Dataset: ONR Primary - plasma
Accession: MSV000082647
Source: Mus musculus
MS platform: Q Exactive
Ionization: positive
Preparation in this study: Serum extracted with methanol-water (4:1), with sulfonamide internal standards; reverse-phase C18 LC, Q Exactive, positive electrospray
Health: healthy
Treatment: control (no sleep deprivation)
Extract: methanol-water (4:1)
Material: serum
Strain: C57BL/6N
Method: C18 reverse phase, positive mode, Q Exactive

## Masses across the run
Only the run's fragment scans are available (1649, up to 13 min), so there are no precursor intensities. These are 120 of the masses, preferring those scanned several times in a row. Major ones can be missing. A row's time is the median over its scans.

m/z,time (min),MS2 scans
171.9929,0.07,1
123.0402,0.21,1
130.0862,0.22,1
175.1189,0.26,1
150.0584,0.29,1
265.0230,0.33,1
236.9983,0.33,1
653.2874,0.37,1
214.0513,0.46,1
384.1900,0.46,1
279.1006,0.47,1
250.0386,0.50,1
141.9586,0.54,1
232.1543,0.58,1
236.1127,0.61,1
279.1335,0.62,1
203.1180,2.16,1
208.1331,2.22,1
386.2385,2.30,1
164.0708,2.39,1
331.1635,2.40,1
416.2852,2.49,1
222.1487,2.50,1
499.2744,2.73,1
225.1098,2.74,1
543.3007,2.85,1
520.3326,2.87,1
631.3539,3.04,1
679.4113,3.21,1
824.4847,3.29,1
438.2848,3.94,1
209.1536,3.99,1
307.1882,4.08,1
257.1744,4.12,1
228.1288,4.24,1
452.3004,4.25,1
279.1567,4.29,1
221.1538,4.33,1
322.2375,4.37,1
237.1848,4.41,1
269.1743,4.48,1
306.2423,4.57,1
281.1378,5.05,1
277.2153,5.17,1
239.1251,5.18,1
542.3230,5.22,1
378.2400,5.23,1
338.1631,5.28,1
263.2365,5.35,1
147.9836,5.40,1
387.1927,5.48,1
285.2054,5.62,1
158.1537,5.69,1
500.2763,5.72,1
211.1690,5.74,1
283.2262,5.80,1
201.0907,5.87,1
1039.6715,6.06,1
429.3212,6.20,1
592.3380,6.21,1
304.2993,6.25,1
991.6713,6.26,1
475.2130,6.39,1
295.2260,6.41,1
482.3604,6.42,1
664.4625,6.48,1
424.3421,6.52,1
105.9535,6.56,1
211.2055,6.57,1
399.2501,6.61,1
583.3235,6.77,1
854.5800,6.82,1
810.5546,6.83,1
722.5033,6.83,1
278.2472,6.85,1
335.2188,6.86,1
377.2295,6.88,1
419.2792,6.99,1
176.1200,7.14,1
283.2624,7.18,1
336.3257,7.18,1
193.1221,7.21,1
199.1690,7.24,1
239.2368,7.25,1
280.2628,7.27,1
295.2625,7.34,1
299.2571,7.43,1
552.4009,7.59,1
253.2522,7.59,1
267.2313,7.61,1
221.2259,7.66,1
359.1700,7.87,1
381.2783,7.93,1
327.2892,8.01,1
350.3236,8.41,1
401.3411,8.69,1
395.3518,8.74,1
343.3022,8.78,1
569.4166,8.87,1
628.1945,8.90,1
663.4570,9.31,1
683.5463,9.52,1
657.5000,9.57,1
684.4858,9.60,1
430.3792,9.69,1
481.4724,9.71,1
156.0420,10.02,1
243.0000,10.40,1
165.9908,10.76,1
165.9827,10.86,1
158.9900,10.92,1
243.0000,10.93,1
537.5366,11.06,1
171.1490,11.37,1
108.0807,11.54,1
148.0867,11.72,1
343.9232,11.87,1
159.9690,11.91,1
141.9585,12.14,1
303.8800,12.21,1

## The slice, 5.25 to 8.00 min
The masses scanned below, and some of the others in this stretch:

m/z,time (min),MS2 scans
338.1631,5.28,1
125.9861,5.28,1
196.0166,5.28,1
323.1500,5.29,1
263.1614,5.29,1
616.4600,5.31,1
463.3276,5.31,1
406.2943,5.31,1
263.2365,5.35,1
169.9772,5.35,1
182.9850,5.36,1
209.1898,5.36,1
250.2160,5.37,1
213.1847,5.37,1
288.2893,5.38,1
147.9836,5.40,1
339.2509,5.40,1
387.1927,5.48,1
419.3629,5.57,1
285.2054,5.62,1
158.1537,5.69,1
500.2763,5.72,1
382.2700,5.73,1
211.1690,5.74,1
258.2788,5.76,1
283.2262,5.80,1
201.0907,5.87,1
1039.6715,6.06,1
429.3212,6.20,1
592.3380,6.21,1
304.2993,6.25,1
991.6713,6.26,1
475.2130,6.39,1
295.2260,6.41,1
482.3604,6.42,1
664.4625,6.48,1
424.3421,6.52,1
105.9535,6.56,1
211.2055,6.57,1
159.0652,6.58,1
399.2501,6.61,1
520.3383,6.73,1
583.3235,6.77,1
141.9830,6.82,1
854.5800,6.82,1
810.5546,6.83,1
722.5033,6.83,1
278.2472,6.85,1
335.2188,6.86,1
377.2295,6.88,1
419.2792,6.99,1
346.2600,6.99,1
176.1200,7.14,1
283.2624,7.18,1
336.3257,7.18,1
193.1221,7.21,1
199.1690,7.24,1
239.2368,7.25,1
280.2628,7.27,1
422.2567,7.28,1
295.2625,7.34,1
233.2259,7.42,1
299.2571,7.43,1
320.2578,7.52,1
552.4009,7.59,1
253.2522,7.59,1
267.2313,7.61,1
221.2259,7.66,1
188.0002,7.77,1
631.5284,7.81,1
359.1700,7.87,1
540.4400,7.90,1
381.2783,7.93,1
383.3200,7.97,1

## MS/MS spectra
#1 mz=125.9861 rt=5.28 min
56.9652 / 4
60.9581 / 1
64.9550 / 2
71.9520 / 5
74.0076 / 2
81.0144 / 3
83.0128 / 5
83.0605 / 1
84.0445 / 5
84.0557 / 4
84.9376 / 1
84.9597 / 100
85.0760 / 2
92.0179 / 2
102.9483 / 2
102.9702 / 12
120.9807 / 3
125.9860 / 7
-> Probably not a sample metabolite as such: calcium adduct ion, CaC3H4NO2+. Estimated probability 0.65.

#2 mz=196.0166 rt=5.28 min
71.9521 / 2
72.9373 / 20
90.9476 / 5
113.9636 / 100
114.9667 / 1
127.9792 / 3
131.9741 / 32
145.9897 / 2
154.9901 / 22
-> Reads as inorganic or metal-containing ion. Estimated probability 0.80.

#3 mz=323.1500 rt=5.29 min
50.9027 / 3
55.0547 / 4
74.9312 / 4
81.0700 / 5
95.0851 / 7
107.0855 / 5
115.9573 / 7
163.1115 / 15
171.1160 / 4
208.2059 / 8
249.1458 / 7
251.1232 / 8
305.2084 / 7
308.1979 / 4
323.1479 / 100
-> Fragments with one fitting formula: 171.1160 C13H15+, 107.0855 C8H11+, 95.0851 C7H11+, 81.0700 C6H9+, 55.0547 C4H7+.

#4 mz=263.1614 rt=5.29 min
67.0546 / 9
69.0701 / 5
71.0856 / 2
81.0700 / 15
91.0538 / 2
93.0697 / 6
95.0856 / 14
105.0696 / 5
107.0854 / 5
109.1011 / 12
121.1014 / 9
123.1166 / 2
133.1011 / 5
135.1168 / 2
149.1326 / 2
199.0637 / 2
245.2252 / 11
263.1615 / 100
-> Tentative composition C14H24NaO3+. Estimated probability 0.72.
Peak assignments:
- 263.1615 C14H24NaO3+ precursor
- 149.1326 C11H17+ (C3H7NaO3 lost)
- 135.1168 C10H15+ (C4H9NaO3 lost)
- 133.1011 C10H13+
- 123.1166 C9H15+ (C5H9NaO3 lost)
- 121.1014 C9H13+ (C5H11NaO3 lost)
- 109.1011 C8H13+ (C6H11NaO3 lost)
- 107.0854 C8H11+ (C6H13NaO3 lost)
- 105.0696 C8H9+
- 95.0856 C7H11+ (C7H13NaO3 lost)
- 93.0697 C7H9+ (C7H15NaO3 lost)
- 91.0538 C7H7+
- 81.0700 C6H9+ (C8H15NaO3 lost)
- 71.0856 C5H11+ (C9H13NaO3 lost)
- 69.0701 C5H9+ (C9H15NaO3 lost)
- 67.0546 C5H7+ (C9H17NaO3 lost)

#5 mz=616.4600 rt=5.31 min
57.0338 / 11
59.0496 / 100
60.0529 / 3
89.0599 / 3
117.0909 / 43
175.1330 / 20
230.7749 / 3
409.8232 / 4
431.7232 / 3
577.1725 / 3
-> [M+NH4]+ of C30H62O11, probably PPG (10), CC(O)COC(C)COC(C)COC(C)COC(C)COC(C)COC(C)COC(C)COC(C)COC(C)CO. Estimated probability 0.81. Class: Organooxygen compounds.
Ranked candidates for C30H62O11 [M+NH4]+:
- PPG (10), CC(O)COC(C)COC(C)COC(C)COC(C)COC(C)COC(C)COC(C)COC(C)COC(C)CO: 81%
- CC(O)COC(C)COC(C)COC(C)COC(C)COCC(C)OCC(C)OCC(C)OCC(C)OCC(C)O: 6%
- none of these: 13%
Peak assignments:
- 175.1330 C9H19O3+
- 117.0909 C6H13O2+
- 59.0496 C3H7O+
- 57.0338 C3H5O+

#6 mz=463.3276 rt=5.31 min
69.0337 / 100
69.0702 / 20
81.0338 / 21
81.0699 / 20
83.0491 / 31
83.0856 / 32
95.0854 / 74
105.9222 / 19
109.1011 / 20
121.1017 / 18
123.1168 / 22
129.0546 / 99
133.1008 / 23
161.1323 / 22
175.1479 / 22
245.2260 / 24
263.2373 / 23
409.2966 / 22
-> C24H47O8+; most likely C24H46O8 as [M+H]+. No structure assigned. Estimated probability 0.74.
Ranked candidates for C24H46O8 [M+H]+:
- CCCCCCCCC1OC1CCCCCCCC(=O)OCC(O)C(O)C(O)C(O)CO: 9%
- CCCCCCCCC(O)C(O)CCCCCCCC(=O)OCC(O)C1OCC(O)C1O (in silico): 7%
- none of these: 84%
Peak assignments:
- 409.2966 C24H41O5+ (3 H2O lost)
- 245.2260 C18H29+
- 175.1479 C13H19+
- 161.1323 C12H17+
- 133.1008 C10H13+
- 129.0546 C6H9O3+
- 123.1168 C9H15+
- 121.1017 C9H13+
- 109.1011 C8H13+
- 95.0854 C7H11+
- 83.0856 C6H11+
- 83.0491 C5H7O+
- 81.0699 C6H9+
- 81.0338 C5H5O+
- 69.0702 C5H9+
- 69.0337 C4H5O+

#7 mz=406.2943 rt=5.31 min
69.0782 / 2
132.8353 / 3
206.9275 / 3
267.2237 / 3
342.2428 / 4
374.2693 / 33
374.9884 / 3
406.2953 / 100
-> Tentative composition C24H40NO4+. Estimated probability 0.89.
Ranked candidates for C24H39NO4 [M+H]+:
- COC1(C)CCCC2(C)CC3OC(=O)C(CNCCC4=CCCCC4)C3CC21O: 8%
- CCN1CC2(C)CCC(OC)C34C5CC6C(OC)CC(OC)(C(CC23)C14)C5C6O: 5%
- CCN1CC2(C)CCC(OC)C34C5CC6CC5C(O)(CC6OC)C(C(OC)C23)C14 (in silico): 3%
- none of these: 84%
Peak assignments:
- 406.2953 C24H40NO4+ precursor
- 374.2693 C23H36NO3+ (CH4O lost)
- 342.2428 C22H32NO2+

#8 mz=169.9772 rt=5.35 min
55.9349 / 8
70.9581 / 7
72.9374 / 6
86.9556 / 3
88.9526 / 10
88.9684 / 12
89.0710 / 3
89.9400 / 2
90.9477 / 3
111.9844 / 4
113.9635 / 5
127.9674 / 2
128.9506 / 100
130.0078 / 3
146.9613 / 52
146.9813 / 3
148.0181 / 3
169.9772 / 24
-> Reads as inorganic or metal-containing ion. Estimated probability 0.80.

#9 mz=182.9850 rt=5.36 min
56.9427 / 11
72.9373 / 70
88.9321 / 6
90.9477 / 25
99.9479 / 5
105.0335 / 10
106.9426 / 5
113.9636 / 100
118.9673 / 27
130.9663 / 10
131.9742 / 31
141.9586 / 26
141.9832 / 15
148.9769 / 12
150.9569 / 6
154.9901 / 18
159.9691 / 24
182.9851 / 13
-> Reads as inorganic or metal-containing ion. Estimated probability 0.80.

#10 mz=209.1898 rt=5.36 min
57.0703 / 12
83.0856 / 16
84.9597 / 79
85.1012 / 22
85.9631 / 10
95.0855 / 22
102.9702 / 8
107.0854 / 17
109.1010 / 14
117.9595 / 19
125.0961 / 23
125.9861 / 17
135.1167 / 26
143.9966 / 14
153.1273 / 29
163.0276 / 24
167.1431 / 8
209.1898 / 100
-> Ion formula C14H25O+; adduct and structure open. Estimated probability 0.97.
Peak assignments:
- 209.1898 C14H25O+ precursor
- 167.1431 C11H19O+ (C3H6 lost)
- 153.1273 C10H17O+ (C4H8 lost)
- 135.1167 C10H15+ (C4H10O lost)
- 125.0961 C8H13O+ (C6H12 lost)
- 109.1010 C8H13+ (C6H12O lost)
- 107.0854 C8H11+ (C6H14O lost)
- 95.0855 C7H11+ (C7H14O lost)
- 85.1012 C6H13+ (C8H12O lost)
- 83.0856 C6H11+ (C8H14O lost)
- 57.0703 C4H9+ (C10H16O lost)

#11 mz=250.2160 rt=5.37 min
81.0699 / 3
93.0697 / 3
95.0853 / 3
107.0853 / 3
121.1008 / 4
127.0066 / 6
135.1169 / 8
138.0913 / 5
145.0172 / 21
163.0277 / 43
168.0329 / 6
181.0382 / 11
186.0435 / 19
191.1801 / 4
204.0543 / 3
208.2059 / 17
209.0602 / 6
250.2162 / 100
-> Ion formula C16H28NO+; adduct and structure open. This ion alone may not settle the call.

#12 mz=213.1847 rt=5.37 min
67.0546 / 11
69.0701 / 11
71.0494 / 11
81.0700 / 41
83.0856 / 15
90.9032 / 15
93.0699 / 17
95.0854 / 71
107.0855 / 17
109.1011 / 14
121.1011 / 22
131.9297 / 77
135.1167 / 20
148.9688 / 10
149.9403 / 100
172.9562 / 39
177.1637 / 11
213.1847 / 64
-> C13H25O2+; most likely C13H24O2 as [M+H]+. No structure assigned.

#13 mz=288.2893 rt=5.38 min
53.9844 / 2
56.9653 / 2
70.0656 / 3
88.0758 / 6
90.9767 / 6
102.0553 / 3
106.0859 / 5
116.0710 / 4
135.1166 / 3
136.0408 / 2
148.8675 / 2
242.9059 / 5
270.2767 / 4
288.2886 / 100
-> Ion formula C17H38NO2+; adduct and structure open.

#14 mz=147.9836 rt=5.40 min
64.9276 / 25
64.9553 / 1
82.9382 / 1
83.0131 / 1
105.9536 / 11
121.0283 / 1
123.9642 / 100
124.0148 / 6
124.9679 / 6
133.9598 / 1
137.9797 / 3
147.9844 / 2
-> Reads as inorganic or metal-containing ion. Estimated probability 0.80.

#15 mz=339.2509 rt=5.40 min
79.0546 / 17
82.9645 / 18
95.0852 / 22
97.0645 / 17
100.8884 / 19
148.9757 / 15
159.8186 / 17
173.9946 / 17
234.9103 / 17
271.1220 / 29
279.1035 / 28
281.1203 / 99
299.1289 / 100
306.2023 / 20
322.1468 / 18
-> Fragments with one fitting formula: 95.0852 C7H11+, 79.0546 C6H7+.

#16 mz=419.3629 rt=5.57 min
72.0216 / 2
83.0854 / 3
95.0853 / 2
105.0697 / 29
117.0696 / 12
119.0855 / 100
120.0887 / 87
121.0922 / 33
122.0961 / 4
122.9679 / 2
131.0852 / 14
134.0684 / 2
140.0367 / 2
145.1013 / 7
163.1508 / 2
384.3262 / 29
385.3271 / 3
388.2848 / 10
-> Tentative composition C26H47N2O2+. Estimated probability 0.82.
Ranked candidates for C26H46N2O2 [M+H]+:
- CC(CCC(=O)NCCN)C1CCC2C3CCC4CC(O)CCC4(C)C3CCC12C: 15%
- CC(CCC(=O)NCCN)C1CCC2C3C(O)CC4CCCCC4(C)C3CCC12C (in silico): 3%
- none of these: 82%
Peak assignments:
- 384.3262 C26H42NO+ (H2O + NH3 lost)
- 145.1013 C11H13+
- 131.0852 C10H11+
- 119.0855 C9H11+
- 117.0696 C9H9+
- 105.0697 C8H9+

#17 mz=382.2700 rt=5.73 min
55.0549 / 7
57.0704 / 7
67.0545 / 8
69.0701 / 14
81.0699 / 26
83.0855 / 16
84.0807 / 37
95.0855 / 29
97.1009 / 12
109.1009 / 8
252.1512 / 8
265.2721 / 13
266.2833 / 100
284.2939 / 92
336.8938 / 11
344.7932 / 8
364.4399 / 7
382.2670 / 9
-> Likely the lipid SPBP 18:0;O2 (C18H40NO5P, [M+H]+). Estimated probability 0.87.
Peak assignments:
- 382.2670 C18H41NO5P+ precursor
- 284.2939 C18H38NO+ (H3PO4 lost)
- 109.1009 C8H13+
- 97.1009 C7H13+
- 95.0855 C7H11+
- 84.0807 C5H10N+
- 83.0855 C6H11+
- 81.0699 C6H9+
- 69.0701 C5H9+
- 67.0545 C5H7+
- 57.0704 C4H9+
- 55.0549 C4H7+

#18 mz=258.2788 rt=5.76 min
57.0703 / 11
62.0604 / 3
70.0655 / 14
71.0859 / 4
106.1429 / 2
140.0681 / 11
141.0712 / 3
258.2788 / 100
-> C16H36NO+; most likely C16H35NO as [M+H]+. No structure assigned. Estimated probability 0.80.
Ranked candidates for C16H35NO [M+H]+:
- 2-[dodecyl(ethyl)amino]ethanol, CCCCCCCCCCCCN(CC)CCO: 11%
- 3-[decyl(propyl)amino]propan-1-ol, CCCCCCCCCCN(CCC)CCCO: 5%
- none of these: 84%
Peak assignments:
- 258.2788 C16H36NO+ precursor
- 71.0859 C5H11+ (C11H25NO lost)
- 70.0655 C4H8N+
- 62.0604 C2H8NO+ (C14H28 lost)
- 57.0703 C4H9+

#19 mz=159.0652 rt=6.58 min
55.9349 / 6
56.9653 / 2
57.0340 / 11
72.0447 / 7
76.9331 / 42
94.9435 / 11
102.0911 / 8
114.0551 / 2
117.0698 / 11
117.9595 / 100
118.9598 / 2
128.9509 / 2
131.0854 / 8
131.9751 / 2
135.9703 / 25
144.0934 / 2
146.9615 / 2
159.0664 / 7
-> Reads as inorganic or metal-containing ion. A better scan would help confirm this. Estimated probability 0.78.

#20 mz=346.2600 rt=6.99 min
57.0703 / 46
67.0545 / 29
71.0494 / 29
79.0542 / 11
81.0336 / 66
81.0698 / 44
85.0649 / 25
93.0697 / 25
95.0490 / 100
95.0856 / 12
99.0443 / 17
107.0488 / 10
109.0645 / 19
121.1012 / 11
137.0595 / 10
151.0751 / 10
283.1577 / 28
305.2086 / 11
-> C18H36NO5+; most likely C18H32O5 as [M+NH4]+. No structure assigned. Estimated probability 0.87.
Peak assignments:
- 151.0751 C9H11O2+
- 137.0595 C8H9O2+
- 121.1012 C9H13+
- 109.0645 C7H9O+
- 107.0488 C7H7O+
- 99.0443 C5H7O2+
- 95.0856 C7H11+
- 95.0490 C6H7O+
- 93.0697 C7H9+
- 85.0649 C5H9O+
- 81.0698 C6H9+
- 81.0336 C5H5O+
- 79.0542 C6H7+
- 71.0494 C4H7O+
- 67.0545 C5H7+
- 57.0703 C4H9+

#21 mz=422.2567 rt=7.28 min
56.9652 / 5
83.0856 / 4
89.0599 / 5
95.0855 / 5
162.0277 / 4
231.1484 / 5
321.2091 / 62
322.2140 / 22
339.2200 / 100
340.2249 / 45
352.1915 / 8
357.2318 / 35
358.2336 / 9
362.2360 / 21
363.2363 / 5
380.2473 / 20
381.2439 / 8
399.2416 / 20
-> Mass differences fit C2H2O to 380.2473, C2H4O2 to 362.2360. Tentative formulas, best first: C20H40NO6S+ 0.67. The first would be C20H39NO6S as [M+H]+. Assuming C20H40NO6S+: peaks explained: 380.2473 C18H38NO5S+, 362.2360 C18H36NO4S+, 339.2200 C16H35O5S+, 321.2091 C16H33O4S+, 95.0855 C7H11+, 89.0599 C4H9O2+, 83.0856 C6H11+.

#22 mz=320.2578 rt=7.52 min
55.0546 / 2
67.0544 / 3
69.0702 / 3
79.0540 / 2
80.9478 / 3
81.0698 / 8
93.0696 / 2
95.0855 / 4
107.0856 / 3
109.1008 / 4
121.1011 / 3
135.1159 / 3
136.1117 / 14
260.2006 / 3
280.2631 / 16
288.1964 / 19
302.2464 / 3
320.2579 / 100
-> Ion formula C20H34NO2+; adduct and structure open. Estimated probability 0.99.
Peak assignments:
- 320.2579 C20H34NO2+ precursor
- 302.2464 C20H32NO+ (H2O lost)
- 260.2006 C17H26NO+ (C3H8O lost)
- 136.1117 C9H14N+ (C11H20O2 lost)
- 135.1159 C10H15+ (C10H19NO2 lost)
- 121.1011 C9H13+ (C11H21NO2 lost)
- 109.1008 C8H13+
- 107.0856 C8H11+
- 95.0855 C7H11+
- 93.0696 C7H9+
- 81.0698 C6H9+
- 79.0540 C6H7+
- 69.0702 C5H9+
- 67.0544 C5H7+
- 55.0546 C4H7+

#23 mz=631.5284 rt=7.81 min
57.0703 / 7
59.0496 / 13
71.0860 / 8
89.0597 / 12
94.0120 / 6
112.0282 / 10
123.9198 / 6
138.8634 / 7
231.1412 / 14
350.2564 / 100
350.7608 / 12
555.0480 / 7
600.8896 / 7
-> Fragments with one fitting formula: 89.0597 C4H9O2+, 71.0860 C5H11+, 59.0496 C3H7O+, 57.0703 C4H9+.

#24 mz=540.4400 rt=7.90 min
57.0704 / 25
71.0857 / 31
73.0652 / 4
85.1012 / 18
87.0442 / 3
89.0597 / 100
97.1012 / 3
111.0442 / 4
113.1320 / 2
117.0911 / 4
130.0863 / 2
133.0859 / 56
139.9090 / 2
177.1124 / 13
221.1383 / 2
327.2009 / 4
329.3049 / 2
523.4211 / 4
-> Fragments with one fitting formula: 133.0859 C6H13O3+, 89.0597 C4H9O2+, 85.1012 C6H13+, 71.0857 C5H11+, 57.0704 C4H9+. Often a marker: 133.0859 (polyethylene glycol unit), 89.0597 (polyethylene glycol unit); isomers are possible.

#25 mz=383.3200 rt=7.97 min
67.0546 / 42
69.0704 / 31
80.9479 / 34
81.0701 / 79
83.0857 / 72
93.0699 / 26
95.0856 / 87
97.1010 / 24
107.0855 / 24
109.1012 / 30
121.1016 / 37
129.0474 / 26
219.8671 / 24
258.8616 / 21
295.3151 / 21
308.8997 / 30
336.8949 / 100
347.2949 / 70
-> Fragments with one fitting formula: 121.1016 C9H13+, 109.1012 C8H13+, 107.0855 C8H11+, 97.1010 C7H13+, 95.0856 C7H11+, 93.0699 C7H9+, 83.0857 C6H11+, 81.0701 C6H9+, 69.0704 C5H9+, 67.0546 C5H7+.

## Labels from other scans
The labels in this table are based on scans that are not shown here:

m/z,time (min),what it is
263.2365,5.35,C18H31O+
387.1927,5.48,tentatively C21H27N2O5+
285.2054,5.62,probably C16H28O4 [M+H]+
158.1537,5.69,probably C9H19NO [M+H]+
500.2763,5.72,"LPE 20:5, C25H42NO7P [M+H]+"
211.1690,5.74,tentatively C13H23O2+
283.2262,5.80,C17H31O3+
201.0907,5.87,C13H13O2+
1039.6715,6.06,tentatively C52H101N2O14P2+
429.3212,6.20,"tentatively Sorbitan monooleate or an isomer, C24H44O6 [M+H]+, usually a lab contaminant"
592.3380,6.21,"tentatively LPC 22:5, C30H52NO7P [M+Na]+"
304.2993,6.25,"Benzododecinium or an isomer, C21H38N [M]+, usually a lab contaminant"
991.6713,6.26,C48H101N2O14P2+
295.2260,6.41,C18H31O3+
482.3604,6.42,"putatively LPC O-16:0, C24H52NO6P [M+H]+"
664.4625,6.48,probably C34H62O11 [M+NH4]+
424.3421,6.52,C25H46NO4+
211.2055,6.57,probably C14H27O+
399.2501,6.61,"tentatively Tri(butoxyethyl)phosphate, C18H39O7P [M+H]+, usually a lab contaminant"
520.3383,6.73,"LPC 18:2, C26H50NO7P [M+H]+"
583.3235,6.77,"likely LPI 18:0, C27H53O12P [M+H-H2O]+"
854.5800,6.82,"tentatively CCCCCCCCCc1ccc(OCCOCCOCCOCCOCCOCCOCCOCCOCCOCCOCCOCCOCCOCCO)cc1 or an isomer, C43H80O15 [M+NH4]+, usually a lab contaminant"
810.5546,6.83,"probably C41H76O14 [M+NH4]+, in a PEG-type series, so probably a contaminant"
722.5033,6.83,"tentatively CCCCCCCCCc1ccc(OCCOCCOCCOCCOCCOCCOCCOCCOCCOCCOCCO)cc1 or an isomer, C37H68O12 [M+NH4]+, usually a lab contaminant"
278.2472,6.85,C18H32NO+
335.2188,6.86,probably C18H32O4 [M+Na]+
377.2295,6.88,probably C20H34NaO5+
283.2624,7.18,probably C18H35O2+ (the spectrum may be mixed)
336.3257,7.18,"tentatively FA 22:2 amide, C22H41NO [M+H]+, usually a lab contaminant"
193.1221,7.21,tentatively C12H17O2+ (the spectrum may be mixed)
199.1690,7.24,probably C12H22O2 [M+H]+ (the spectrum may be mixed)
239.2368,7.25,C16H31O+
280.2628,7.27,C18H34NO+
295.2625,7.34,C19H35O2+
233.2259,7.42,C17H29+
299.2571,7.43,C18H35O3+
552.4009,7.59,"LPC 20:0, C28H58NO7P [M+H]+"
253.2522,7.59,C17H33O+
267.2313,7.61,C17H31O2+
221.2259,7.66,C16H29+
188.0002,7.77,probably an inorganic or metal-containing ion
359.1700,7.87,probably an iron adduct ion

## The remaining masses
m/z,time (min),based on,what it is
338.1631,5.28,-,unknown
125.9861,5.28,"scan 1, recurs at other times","probably a calcium adduct ion (perhaps background, or a peak's tail)"
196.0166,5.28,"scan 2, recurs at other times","probably an inorganic or metal-containing ion (perhaps background, or a peak's tail)"
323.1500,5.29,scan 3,unknown
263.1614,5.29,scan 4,tentatively C14H24NaO3+
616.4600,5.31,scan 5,"likely PPG (10), C30H62O11 [M+NH4]+, usually a lab contaminant"
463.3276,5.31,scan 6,probably C24H46O8 [M+H]+
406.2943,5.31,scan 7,tentatively C24H40NO4+
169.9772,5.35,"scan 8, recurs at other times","probably an inorganic or metal-containing ion (perhaps background, or a peak's tail)"
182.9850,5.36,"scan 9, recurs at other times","probably an inorganic or metal-containing ion (perhaps background, or a peak's tail)"
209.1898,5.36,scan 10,C14H25O+
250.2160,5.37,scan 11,probably C16H28NO+
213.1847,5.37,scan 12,probably C13H24O2 [M+H]+
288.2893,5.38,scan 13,probably C17H38NO2+
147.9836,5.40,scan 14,probably an inorganic or metal-containing ion
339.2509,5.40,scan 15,unknown
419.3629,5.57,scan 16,tentatively C26H47N2O2+
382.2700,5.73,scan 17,"likely SPBP 18:0;O2, C18H40NO5P [M+H]+"
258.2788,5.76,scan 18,probably C16H35NO [M+H]+
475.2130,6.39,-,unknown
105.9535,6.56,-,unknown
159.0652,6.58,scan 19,probably an inorganic or metal-containing ion
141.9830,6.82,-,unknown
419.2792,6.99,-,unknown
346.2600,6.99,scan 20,probably C18H32O5 [M+NH4]+
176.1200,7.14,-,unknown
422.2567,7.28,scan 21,unknown
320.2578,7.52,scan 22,C20H34NO2+
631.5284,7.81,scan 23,unknown
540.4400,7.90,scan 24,unknown
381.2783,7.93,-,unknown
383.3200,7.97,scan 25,unknown